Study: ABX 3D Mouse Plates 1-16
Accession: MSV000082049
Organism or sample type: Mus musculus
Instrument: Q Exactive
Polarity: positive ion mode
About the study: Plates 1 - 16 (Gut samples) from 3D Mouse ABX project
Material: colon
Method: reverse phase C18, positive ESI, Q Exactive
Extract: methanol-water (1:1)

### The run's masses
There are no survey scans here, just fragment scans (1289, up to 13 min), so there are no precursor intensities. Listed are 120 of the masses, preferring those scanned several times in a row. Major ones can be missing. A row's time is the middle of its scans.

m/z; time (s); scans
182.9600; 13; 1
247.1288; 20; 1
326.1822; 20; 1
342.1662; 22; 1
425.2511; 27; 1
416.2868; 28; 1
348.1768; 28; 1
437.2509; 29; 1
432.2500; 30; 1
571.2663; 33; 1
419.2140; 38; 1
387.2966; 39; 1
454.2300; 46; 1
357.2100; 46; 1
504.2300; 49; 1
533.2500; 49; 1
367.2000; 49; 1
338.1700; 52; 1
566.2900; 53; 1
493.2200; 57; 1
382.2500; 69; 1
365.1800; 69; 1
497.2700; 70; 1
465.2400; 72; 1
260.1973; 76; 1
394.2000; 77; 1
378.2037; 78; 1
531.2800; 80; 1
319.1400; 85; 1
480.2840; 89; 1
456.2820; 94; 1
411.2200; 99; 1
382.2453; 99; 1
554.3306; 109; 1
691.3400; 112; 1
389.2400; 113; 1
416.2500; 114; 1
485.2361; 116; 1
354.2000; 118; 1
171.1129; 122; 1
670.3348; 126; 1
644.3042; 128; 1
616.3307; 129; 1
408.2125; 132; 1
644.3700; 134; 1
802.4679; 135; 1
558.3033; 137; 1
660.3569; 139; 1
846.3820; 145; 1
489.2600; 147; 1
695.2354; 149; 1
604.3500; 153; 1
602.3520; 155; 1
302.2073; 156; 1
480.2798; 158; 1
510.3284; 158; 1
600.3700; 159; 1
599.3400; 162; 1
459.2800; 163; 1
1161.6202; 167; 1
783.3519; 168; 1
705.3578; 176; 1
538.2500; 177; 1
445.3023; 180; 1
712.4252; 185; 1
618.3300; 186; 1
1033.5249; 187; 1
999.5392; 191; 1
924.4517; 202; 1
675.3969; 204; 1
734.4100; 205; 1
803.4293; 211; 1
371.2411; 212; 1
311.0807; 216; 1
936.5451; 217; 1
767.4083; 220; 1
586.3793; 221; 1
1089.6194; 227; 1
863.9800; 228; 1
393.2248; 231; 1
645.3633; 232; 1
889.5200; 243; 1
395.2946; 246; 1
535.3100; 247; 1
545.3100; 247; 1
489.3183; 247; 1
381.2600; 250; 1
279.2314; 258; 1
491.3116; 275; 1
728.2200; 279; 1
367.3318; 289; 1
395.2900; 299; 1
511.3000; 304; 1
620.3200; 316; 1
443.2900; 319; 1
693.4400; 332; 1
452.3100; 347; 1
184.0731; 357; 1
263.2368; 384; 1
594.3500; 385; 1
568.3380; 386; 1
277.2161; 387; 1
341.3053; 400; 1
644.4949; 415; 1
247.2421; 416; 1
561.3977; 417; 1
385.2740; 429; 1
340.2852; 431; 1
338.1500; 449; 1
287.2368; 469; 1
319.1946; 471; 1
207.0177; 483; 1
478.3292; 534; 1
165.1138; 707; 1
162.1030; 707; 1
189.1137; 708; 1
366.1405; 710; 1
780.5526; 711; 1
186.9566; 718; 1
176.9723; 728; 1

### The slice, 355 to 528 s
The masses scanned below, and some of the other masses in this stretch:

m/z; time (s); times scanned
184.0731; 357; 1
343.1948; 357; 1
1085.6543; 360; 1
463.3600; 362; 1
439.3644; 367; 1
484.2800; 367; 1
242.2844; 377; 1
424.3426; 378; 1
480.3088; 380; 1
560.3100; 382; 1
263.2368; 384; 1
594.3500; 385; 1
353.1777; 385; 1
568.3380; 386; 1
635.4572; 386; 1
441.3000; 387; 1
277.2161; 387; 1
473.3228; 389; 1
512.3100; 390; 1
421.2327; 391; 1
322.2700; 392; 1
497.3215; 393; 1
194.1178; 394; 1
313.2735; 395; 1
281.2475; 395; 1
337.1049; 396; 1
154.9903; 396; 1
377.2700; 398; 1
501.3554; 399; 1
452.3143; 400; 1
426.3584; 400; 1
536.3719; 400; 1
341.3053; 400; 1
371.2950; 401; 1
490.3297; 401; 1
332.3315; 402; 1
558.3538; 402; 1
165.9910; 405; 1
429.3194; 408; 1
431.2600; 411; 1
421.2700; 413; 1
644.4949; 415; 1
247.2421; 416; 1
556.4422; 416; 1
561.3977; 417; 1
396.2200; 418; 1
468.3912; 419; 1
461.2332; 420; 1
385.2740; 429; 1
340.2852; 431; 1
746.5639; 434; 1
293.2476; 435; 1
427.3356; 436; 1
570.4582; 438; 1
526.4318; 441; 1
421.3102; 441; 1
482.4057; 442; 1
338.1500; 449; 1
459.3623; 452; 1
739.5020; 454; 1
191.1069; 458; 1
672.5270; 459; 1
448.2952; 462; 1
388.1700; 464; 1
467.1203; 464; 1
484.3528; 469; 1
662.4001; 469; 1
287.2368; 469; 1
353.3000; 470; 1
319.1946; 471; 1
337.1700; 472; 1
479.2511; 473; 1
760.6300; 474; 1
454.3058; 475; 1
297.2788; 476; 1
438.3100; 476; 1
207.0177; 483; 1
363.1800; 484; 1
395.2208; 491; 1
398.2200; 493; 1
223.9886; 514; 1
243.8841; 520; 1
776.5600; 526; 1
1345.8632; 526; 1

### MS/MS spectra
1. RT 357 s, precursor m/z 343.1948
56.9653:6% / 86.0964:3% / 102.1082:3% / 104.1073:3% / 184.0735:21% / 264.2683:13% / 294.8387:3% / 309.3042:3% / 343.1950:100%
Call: Small ions: 104.1073 C5H14NO+, 86.0964 C5H12N+.

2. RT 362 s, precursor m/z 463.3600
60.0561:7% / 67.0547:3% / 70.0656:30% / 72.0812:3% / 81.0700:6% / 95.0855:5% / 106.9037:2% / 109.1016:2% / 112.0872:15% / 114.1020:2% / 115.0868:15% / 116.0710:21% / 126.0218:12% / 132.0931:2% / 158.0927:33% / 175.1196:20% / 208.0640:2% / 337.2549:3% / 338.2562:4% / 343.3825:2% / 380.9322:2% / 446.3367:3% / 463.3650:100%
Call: Small ions: 158.0927 C6H12N3O2+, 116.0710 C5H10NO2+, 115.0868 C5H11N2O+, 112.0872 C5H10N3+, 109.1016 C8H13+, 95.0855 C7H11+, 81.0700 C6H9+, 72.0812 C4H10N+, 70.0656 C4H8N+, 67.0547 C5H7+. Possible markers: 70.0656 (proline immonium).

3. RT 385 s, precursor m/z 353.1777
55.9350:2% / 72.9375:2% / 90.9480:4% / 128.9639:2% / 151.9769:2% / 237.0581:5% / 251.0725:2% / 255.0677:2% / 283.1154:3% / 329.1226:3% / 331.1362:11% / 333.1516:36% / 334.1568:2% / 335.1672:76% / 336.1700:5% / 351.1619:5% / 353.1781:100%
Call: Candidate ion formulas, none certain: C20H22FN4O+ 0.85; C19H29O4S+ 0.14. The first would be C20H21FN4O as [M+H]+. Assuming C20H22FN4O+: fragments: 335.1672 C20H20FN4+, 237.0581 C13H6FN4+. Mass differences fit H2O to 335.1672.

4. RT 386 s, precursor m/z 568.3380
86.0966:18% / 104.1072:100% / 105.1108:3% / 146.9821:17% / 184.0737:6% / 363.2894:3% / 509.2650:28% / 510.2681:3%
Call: Tentatively the lipid LPC 20:3 (C28H52NO7P, [M+Na]+). Estimated probability 0.63.
Assigned peaks:
  509.2650: C25H43NaO7P+ (C3H9N lost)
  146.9821: C2H5NaO4P+
  104.1072: C5H14NO+
  86.0966: C5H12N+

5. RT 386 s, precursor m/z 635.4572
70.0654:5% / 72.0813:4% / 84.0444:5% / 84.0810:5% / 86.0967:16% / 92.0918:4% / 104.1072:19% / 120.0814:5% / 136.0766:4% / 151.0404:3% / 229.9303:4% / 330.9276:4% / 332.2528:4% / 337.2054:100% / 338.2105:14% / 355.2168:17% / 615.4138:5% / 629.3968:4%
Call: Candidate ion formulas, none certain: C43H59N2O2+ 0.49. Small ions: 120.0814 C8H10N+, 104.1072 C5H14NO+, 86.0967 C5H12N+, 84.0810 C5H10N+, 70.0654 C4H8N+. Possible markers: 104.1072 (choline), 86.0967 (leucine or isoleucine immonium).

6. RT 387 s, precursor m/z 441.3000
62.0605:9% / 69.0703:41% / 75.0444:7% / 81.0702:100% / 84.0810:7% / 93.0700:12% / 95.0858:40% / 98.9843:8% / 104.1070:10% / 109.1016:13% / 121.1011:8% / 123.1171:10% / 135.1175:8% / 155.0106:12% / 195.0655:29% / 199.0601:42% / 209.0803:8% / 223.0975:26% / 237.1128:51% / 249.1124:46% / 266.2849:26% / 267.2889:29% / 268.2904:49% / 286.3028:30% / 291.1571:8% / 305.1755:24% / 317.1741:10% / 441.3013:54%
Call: C28H41O4+; most likely C28H40O4 as [M+H]+. No structure assigned. A better scan would help confirm this. Estimated probability 0.83.
Assigned peaks:
  441.3013: C28H41O4+ (precursor)
  317.1741: C19H25O4+
  305.1755: C18H25O4+
  249.1124: C14H17O4+
  237.1128: C13H17O4+
  223.0975: C12H15O4+
  209.0803: C11H13O4+
  195.0655: C10H11O4+
  135.1175: C10H15+
  123.1171: C9H15+
  121.1011: C9H13+
  109.1016: C8H13+
  95.0858: C7H11+
  93.0700: C7H9+
  81.0702: C6H9+
  75.0444: C3H7O2+
  69.0703: C5H9+
Ranked candidates for C28H40O4 [M+H]+:
  CC(C)=CCCC(C)=CCC1(CC=C(C)C)C(=O)C(CC=C(C)C)=C(O)C(C(=O)O)=C1C: 0.04
  CC(=O)C1=C(O)C2(CC=C(C)C)CC(CC=C(C)C)C(C)(C)C(CC=C(C)C)(C1=O)C2=O: 0.03
  CC(C)=CCC(=O)C1=C(O)C2(C)CC(CC=C(C)C)C(C)(C)C(CC=C(C)C)(C1=O)C2=O: 0.03
  CC(=O)c1c(O)cc(OCC=C(C)CCC=C(C)C)c(CC=C(C)CCC=C(C)C)c1O: 0.03
  something else: 0.87

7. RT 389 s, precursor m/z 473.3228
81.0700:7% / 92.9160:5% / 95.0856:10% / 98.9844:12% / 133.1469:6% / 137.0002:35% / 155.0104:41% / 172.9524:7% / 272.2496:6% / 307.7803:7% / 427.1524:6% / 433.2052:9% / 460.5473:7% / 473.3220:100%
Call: Small ions: 95.0856 C7H11+, 81.0700 C6H9+.

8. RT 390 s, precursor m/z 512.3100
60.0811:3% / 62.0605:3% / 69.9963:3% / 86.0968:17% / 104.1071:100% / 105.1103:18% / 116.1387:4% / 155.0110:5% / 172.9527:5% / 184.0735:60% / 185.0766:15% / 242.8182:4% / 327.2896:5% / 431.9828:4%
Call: Small ions: 104.1071 C5H14NO+, 86.0968 C5H12N+. Possible markers: 104.1071 (choline).

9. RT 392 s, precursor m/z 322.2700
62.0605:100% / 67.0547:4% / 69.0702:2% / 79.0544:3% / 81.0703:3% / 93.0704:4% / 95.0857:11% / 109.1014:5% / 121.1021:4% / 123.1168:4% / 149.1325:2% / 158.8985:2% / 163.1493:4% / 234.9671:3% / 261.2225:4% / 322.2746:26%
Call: Small ions: 109.1014 C8H13+, 95.0857 C7H11+, 62.0605 C2H8NO+.

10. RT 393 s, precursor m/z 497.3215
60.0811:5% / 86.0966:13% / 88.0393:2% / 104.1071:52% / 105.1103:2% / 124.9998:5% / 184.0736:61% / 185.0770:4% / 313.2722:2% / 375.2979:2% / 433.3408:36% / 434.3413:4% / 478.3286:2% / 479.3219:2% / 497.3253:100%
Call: Small ions: 104.1071 C5H14NO+, 86.0966 C5H12N+, 60.0811 C3H10N+. Possible markers: 104.1071 (choline).

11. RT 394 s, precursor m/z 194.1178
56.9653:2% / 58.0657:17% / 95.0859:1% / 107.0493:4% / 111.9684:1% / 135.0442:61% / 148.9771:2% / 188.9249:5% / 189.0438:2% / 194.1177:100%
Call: [M]+ of C11H16NO2; best candidate, uncertain: (4-carboxyphenyl)methyl-trimethylazanium, C[N+](C)(C)Cc1ccc(C(=O)O)cc1. Estimated probability 0.57.
Assigned peaks:
  194.1177: C11H16NO2+ (precursor)
  135.0442: C8H7O2+ (C3H9N lost)
  107.0493: C7H7O+ (C4H9NO lost)
  58.0657: C3H8N+
Ranked candidates for C11H16NO2 [M]+:
  (4-carboxyphenyl)methyl-trimethylazanium, C[N+](C)(C)Cc1ccc(C(=O)O)cc1: 0.57
  (3-carboxyphenyl)methyl-trimethylazanium, C[N+](C)(C)Cc1cccc(C(=O)O)c1: 0.06
  something else: 0.37

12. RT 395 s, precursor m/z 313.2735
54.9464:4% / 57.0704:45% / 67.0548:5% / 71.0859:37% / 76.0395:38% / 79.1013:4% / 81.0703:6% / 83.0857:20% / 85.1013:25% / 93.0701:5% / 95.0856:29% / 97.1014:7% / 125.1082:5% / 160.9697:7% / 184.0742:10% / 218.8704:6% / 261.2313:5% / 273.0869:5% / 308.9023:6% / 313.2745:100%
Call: C19H37O3+; most likely C19H36O3 as [M+H]+. No structure assigned. Estimated probability 0.81.
Assigned peaks:
  313.2745: C19H37O3+ (precursor)
  97.1014: C7H13+
  95.0856: C7H11+
  93.0701: C7H9+
  85.1013: C6H13+
  83.0857: C6H11+
  81.0703: C6H9+
  71.0859: C5H11+
  67.0548: C5H7+
  57.0704: C4H9+

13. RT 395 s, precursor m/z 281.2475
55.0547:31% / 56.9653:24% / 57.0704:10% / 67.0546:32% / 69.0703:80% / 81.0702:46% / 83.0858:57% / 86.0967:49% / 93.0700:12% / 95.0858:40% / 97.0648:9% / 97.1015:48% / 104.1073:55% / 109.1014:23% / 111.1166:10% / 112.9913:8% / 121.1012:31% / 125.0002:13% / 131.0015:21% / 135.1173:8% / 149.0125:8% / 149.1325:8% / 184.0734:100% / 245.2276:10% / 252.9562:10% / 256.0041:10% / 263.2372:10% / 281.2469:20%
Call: Mass differences fit H2O to 263.2372. Small ions: 149.1325 C11H17+, 135.1173 C10H15+, 121.1012 C9H13+, 111.1166 C8H15+, 109.1014 C8H13+, 97.1015 C7H13+, 97.0648 C6H9O+, 95.0858 C7H11+, 93.0700 C7H9+, 83.0858 C6H11+, 81.0702 C6H9+, 69.0703 C5H9+, 67.0546 C5H7+, 57.0704 C4H9+, 55.0547 C4H7+.

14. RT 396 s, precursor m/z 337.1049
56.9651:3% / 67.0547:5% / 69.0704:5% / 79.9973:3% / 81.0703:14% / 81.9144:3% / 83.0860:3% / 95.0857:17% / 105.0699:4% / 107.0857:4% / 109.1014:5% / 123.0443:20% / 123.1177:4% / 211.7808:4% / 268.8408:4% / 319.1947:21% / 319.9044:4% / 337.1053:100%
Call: C18H18NaO5+; most likely C18H18O5 as [M+Na]+. No structure assigned. Estimated probability 0.79.
Assigned peaks:
  337.1053: C18H18NaO5+ (precursor)
  123.0443: C7H7O2+
  109.1014: C8H13+
  107.0857: C8H11+
  105.0699: C8H9+
  95.0857: C7H11+
  83.0860: C6H11+
  81.0703: C6H9+
  69.0704: C5H9+
  67.0547: C5H7+

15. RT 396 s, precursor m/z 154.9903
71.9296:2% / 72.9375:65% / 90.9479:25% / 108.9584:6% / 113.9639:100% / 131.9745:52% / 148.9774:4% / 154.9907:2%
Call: Reads as inorganic or metal-containing ion. Estimated probability 0.80.

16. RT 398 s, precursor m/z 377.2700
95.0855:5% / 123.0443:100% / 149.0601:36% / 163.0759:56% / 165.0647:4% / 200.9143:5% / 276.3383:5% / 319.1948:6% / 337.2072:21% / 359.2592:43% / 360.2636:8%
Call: C23H37O4+; most likely C23H36O4 as [M+H]+. No structure assigned. Estimated probability 0.88.
Assigned peaks:
  359.2592: C23H35O3+ (H2O lost)
  163.0759: C10H11O2+
  149.0601: C9H9O2+
  123.0443: C7H7O2+
  95.0855: C7H11+

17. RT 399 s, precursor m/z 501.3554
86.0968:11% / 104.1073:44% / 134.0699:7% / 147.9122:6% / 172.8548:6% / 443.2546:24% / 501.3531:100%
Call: Small ions: 104.1073 C5H14NO+, 86.0968 C5H12N+. Possible markers: 104.1073 (choline), 86.0968 (leucine or isoleucine immonium).

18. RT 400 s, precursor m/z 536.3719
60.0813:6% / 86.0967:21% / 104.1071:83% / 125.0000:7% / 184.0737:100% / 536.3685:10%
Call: Fragments are those of a lysophosphatidylcholine. Mass fits LPC 19:1, C27H54NO7P, as [M+H]+.
Assigned peaks:
  536.3685: C27H55NO7P+ (precursor)
  184.0737: C5H15NO4P+
  125.0000: C2H6O4P+
  104.1071: C5H14NO+
  86.0967: C5H12N+
  60.0813: C3H10N+

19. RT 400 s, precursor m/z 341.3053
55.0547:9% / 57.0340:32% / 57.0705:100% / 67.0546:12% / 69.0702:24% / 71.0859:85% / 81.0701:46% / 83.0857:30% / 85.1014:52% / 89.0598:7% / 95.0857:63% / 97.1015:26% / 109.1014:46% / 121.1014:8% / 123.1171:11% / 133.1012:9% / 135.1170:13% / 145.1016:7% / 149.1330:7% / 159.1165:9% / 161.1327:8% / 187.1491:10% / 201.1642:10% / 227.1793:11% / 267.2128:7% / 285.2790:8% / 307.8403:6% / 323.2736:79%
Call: Small ions: 135.1170 C10H15+, 133.1012 C10H13+, 123.1171 C9H15+, 121.1014 C9H13+, 109.1014 C8H13+, 97.1015 C7H13+, 95.0857 C7H11+, 89.0598 C4H9O2+, 85.1014 C6H13+, 83.0857 C6H11+, 81.0701 C6H9+, 71.0859 C5H11+, 69.0702 C5H9+, 67.0546 C5H7+, 57.0705 C4H9+, 57.0340 C3H5O+, 55.0547 C4H7+.

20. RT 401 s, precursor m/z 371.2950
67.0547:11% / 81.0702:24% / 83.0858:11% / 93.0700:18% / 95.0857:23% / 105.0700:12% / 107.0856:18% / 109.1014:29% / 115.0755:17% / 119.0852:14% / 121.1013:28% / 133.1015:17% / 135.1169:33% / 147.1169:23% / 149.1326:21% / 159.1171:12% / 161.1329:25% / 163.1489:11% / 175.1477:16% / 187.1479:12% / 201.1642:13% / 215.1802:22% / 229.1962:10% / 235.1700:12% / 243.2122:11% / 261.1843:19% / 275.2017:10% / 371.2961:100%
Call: [M+H-2H2O]+ of C25H42O4; probably Methyl Deoxycholate, COC(=O)CCC(C)C1CCC2C3CCC4CC(O)CCC4(C)C3CC(O)C12C or a near isomer. Estimated probability 0.84. Likely class: Steroids and steroid derivatives.
Assigned peaks:
  371.2961: C25H39O2+ (precursor)
  275.2017: C18H27O2+ (C7H12 lost)
  261.1843: C17H25O2+
  243.2122: C18H27+
  235.1700: C15H23O2+
  229.1962: C17H25+
  215.1802: C16H23+
  201.1642: C15H21+
  187.1479: C14H19+
  175.1477: C13H19+
  163.1489: C12H19+
  161.1329: C12H17+
  159.1171: C12H15+
  149.1326: C11H17+
  147.1169: C11H15+
  135.1169: C10H15+
  133.1015: C10H13+
  121.1013: C9H13+
  119.0852: C9H11+
  115.0755: C6H11O2+
  109.1014: C8H13+
  107.0856: C8H11+
  105.0700: C8H9+
  95.0857: C7H11+
  93.0700: C7H9+
  83.0858: C6H11+
  81.0702: C6H9+
  67.0547: C5H7+
Ranked candidates:
  Methyl Deoxycholate, COC(=O)CCC(C)C1CCC2C3CCC4CC(O)CCC4(C)C3CC(O)C12C as [M+H-2H2O]+: 0.48
  COC(=O)CCC(C)C1CCC2C3C(O)CC4CC(O)CCC4(C)C3CCC12C as [M+H-2H2O]+: 0.06
  COC(=O)CCC(C)C1CCC2C3CCC4C=CCCC4(C)C3CC(O)C12C as [M+H-H2O]+: 0.05
  COC(=O)CCC(C)C1CCC2C3CCC4CC(O)CCC4(C)C3C(O)CC12C as [M+H-2H2O]+: 0.05
  CC(CCC(=O)O)C1(C)CCC2C3C(O)CC4CC(O)CCC4(C)C3CCC21C as [M+H-2H2O]+: 0.03
  something else: 0.33

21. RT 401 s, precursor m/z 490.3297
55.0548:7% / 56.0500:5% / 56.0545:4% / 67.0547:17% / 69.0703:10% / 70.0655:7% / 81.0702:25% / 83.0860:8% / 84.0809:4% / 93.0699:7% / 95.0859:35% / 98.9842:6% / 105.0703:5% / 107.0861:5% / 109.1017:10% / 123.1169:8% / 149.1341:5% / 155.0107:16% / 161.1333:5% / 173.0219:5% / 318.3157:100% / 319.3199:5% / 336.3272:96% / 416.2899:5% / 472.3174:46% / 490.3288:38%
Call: C25H49NO6P+; most likely C25H48NO6P as [M+H]+. No structure assigned. Estimated probability 0.90. Likely class: Glycerophospholipids.
Assigned peaks:
  490.3288: C25H49NO6P+ (precursor)
  472.3174: C25H47NO5P+ (H2O lost)
  336.3272: C22H42NO+
  318.3157: C22H40N+
  173.0219: C3H10O6P+
  161.1333: C12H17+
  155.0107: C3H8O5P+
  123.1169: C9H15+
  109.1017: C8H13+
  107.0861: C8H11+
  105.0703: C8H9+
  98.9842: H4O4P+
  95.0859: C7H11+
  93.0699: C7H9+
  84.0809: C5H10N+
  83.0860: C6H11+
  81.0702: C6H9+
  70.0655: C4H8N+
  69.0703: C5H9+
  67.0547: C5H7+
  56.0500: C3H6N+
  55.0548: C4H7+
Ranked candidates for C25H48NO6P [M+H]+:
  CCCCCC=CCC=CCC=CCCCCCCCNCCOP(=O)(O)OCC(O)CO (in silico): 0.06
  something else: 0.94

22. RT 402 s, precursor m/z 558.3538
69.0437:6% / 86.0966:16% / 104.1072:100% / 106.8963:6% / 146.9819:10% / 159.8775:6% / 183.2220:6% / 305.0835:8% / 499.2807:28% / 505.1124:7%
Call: Elutes with scan 18, and together they fit one molecule, C27H54NO7P, as [M+H]+ there and [M+Na]+ here. Tentatively the lipid LPC 19:1 (C27H54NO7P, [M+Na]+). Estimated probability 0.94.
Assigned peaks:
  499.2807: C24H45NaO7P+ (C3H9N lost)
  146.9819: C2H5NaO4P+
  104.1072: C5H14NO+
  86.0966: C5H12N+

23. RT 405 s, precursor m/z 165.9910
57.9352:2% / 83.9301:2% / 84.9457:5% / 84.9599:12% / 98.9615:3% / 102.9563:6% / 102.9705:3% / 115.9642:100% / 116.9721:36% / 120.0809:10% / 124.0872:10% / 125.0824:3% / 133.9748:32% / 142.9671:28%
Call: Reads as inorganic or metal-containing ion. Estimated probability 0.80.

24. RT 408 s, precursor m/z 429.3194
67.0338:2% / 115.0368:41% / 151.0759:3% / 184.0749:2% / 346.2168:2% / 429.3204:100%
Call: Ion formula probably C22H46NaO6+. Estimated probability 0.75.
Assigned peaks:
  429.3204: C22H46NaO6+ (precursor)
  151.0759: C9H11O2+
  115.0368: C3H8NaO3+

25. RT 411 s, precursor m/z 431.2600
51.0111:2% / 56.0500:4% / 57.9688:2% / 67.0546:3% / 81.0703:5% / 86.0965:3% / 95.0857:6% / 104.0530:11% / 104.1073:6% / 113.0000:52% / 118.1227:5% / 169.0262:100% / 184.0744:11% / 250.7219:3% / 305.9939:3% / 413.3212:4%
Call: Small ions: 118.1227 C6H16NO+, 104.1073 C5H14NO+, 95.0857 C7H11+.

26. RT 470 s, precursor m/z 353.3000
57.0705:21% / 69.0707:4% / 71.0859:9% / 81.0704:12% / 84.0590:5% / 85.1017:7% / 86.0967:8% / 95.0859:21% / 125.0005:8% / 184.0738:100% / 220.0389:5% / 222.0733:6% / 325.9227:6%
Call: Small ions: 95.0859 C7H11+, 86.0967 C5H12N+, 85.1017 C6H13+, 81.0704 C6H9+, 71.0859 C5H11+, 57.0705 C4H9+.

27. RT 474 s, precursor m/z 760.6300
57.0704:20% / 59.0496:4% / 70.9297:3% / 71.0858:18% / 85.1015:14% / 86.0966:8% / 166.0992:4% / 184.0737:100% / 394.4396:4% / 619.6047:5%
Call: Small ions: 86.0966 C5H12N+, 85.1015 C6H13+, 71.0858 C5H11+, 57.0704 C4H9+.

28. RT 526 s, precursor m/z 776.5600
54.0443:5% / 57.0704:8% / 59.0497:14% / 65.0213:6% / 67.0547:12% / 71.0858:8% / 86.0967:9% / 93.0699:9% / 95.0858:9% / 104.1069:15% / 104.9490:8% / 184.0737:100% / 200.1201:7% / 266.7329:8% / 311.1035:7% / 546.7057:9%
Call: Ion formula probably C45H79NO7P+. Estimated probability 0.77. Likely class: Glycerophospholipids.
Assigned peaks:
  311.1035: C15H20O5P+
  184.0737: C5H15NO4P+
  104.1069: C5H14NO+
  95.0858: C7H11+
  93.0699: C7H9+
  86.0967: C5H12N+
  71.0858: C5H11+
  67.0547: C5H7+
  59.0497: C3H7O+
  57.0704: C4H9+

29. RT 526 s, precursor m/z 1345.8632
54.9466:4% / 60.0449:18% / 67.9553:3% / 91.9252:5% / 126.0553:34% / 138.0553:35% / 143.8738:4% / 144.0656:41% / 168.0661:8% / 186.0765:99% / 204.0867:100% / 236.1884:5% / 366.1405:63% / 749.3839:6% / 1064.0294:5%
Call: Small ions: 168.0661 C8H10NO3+, 144.0656 C6H10NO3+, 138.0553 C7H8NO2+, 126.0553 C6H8NO2+, 60.0449 C2H6NO+.

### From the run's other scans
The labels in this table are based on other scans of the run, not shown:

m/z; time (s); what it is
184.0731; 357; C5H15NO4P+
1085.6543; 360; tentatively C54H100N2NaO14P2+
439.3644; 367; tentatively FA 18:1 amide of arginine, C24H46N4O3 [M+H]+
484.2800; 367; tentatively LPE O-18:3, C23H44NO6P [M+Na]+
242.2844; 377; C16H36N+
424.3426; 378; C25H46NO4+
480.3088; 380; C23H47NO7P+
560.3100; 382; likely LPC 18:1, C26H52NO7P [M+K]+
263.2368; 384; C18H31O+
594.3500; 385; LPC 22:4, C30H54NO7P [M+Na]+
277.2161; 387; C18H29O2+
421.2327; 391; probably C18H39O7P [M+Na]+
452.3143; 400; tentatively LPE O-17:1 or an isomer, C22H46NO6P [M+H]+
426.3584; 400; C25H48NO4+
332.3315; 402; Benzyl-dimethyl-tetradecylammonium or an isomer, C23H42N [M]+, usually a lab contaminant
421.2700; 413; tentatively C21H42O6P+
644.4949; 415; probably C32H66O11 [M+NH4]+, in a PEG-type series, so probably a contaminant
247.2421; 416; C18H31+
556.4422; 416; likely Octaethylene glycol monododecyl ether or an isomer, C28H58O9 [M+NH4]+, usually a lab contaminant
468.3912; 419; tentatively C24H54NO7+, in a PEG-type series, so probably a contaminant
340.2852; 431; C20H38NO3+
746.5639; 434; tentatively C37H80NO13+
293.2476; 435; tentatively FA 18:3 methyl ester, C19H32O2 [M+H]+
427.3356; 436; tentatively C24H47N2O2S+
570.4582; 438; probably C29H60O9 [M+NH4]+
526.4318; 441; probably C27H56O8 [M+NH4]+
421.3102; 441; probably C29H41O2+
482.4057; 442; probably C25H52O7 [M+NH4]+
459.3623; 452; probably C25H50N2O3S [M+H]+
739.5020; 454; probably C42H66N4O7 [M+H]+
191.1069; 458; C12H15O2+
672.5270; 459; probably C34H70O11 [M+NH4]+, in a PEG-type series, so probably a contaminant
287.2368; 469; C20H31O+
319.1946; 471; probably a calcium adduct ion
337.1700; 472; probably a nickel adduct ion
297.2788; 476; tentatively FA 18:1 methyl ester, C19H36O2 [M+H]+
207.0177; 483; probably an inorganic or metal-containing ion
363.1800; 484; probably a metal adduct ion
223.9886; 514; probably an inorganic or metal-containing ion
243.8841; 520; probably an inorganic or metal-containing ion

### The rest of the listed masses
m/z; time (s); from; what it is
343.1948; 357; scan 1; not assigned
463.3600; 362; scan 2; not assigned
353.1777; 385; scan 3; not assigned
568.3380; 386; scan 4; tentatively LPC 20:3, C28H52NO7P [M+Na]+
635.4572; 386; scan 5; not assigned
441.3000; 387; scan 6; probably C28H40O4 [M+H]+
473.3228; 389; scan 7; not assigned
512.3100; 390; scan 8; not assigned
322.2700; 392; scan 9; not assigned
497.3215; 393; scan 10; not assigned
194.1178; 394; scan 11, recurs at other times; tentatively (4-carboxyphenyl)methyl-trimethylazanium, C11H16NO2 [M]+, usually a lab contaminant (perhaps background, or a peak's tail)
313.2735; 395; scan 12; probably C19H36O3 [M+H]+
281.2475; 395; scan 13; not assigned
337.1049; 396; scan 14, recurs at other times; probably C18H18O5 [M+Na]+ (perhaps background, or a peak's tail)
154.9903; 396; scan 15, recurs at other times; probably an inorganic or metal-containing ion (perhaps background, or a peak's tail)
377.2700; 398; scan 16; probably C23H36O4 [M+H]+
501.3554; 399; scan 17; not assigned
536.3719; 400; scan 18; LPC 19:1, C27H54NO7P [M+H]+
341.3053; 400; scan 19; not assigned
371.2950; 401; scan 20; likely Methyl Deoxycholate or an isomer, C25H42O4 [M+H-2H2O]+
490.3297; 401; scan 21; probably C25H48NO6P [M+H]+
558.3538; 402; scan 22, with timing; probably [M+Na]+ of the molecule that gives 536.3719 (LPC 19:1)
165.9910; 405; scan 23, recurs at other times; probably an inorganic or metal-containing ion (perhaps background, or a peak's tail)
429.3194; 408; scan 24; tentatively C22H46NaO6+
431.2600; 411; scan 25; not assigned
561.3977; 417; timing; probably [M+Na]+ of the molecule that gives 556.4422 (likely Octaethylene glycol monododecyl ether or an isomer), usually a lab contaminant
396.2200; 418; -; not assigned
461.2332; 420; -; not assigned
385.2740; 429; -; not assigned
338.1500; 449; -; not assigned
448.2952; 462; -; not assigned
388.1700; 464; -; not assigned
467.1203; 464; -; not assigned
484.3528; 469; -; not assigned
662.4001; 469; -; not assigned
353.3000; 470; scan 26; not assigned
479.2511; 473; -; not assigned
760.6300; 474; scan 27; not assigned
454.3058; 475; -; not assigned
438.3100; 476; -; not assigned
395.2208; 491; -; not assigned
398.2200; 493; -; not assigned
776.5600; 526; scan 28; tentatively C45H79NO7P+
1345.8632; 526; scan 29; not assigned

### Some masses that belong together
- At 400 s, 2 masses probably come from one molecule, LPC 19:1 (C27H54NO7P): 536.3719 [M+H]+ and 558.3538 [M+Na]+.
- At 416 s, 2 masses probably come from one molecule, likely Octaethylene glycol monododecyl ether or an isomer (C28H58O9), usually a lab contaminant: 556.4422 [M+NH4]+ and 561.3977 [M+Na]+.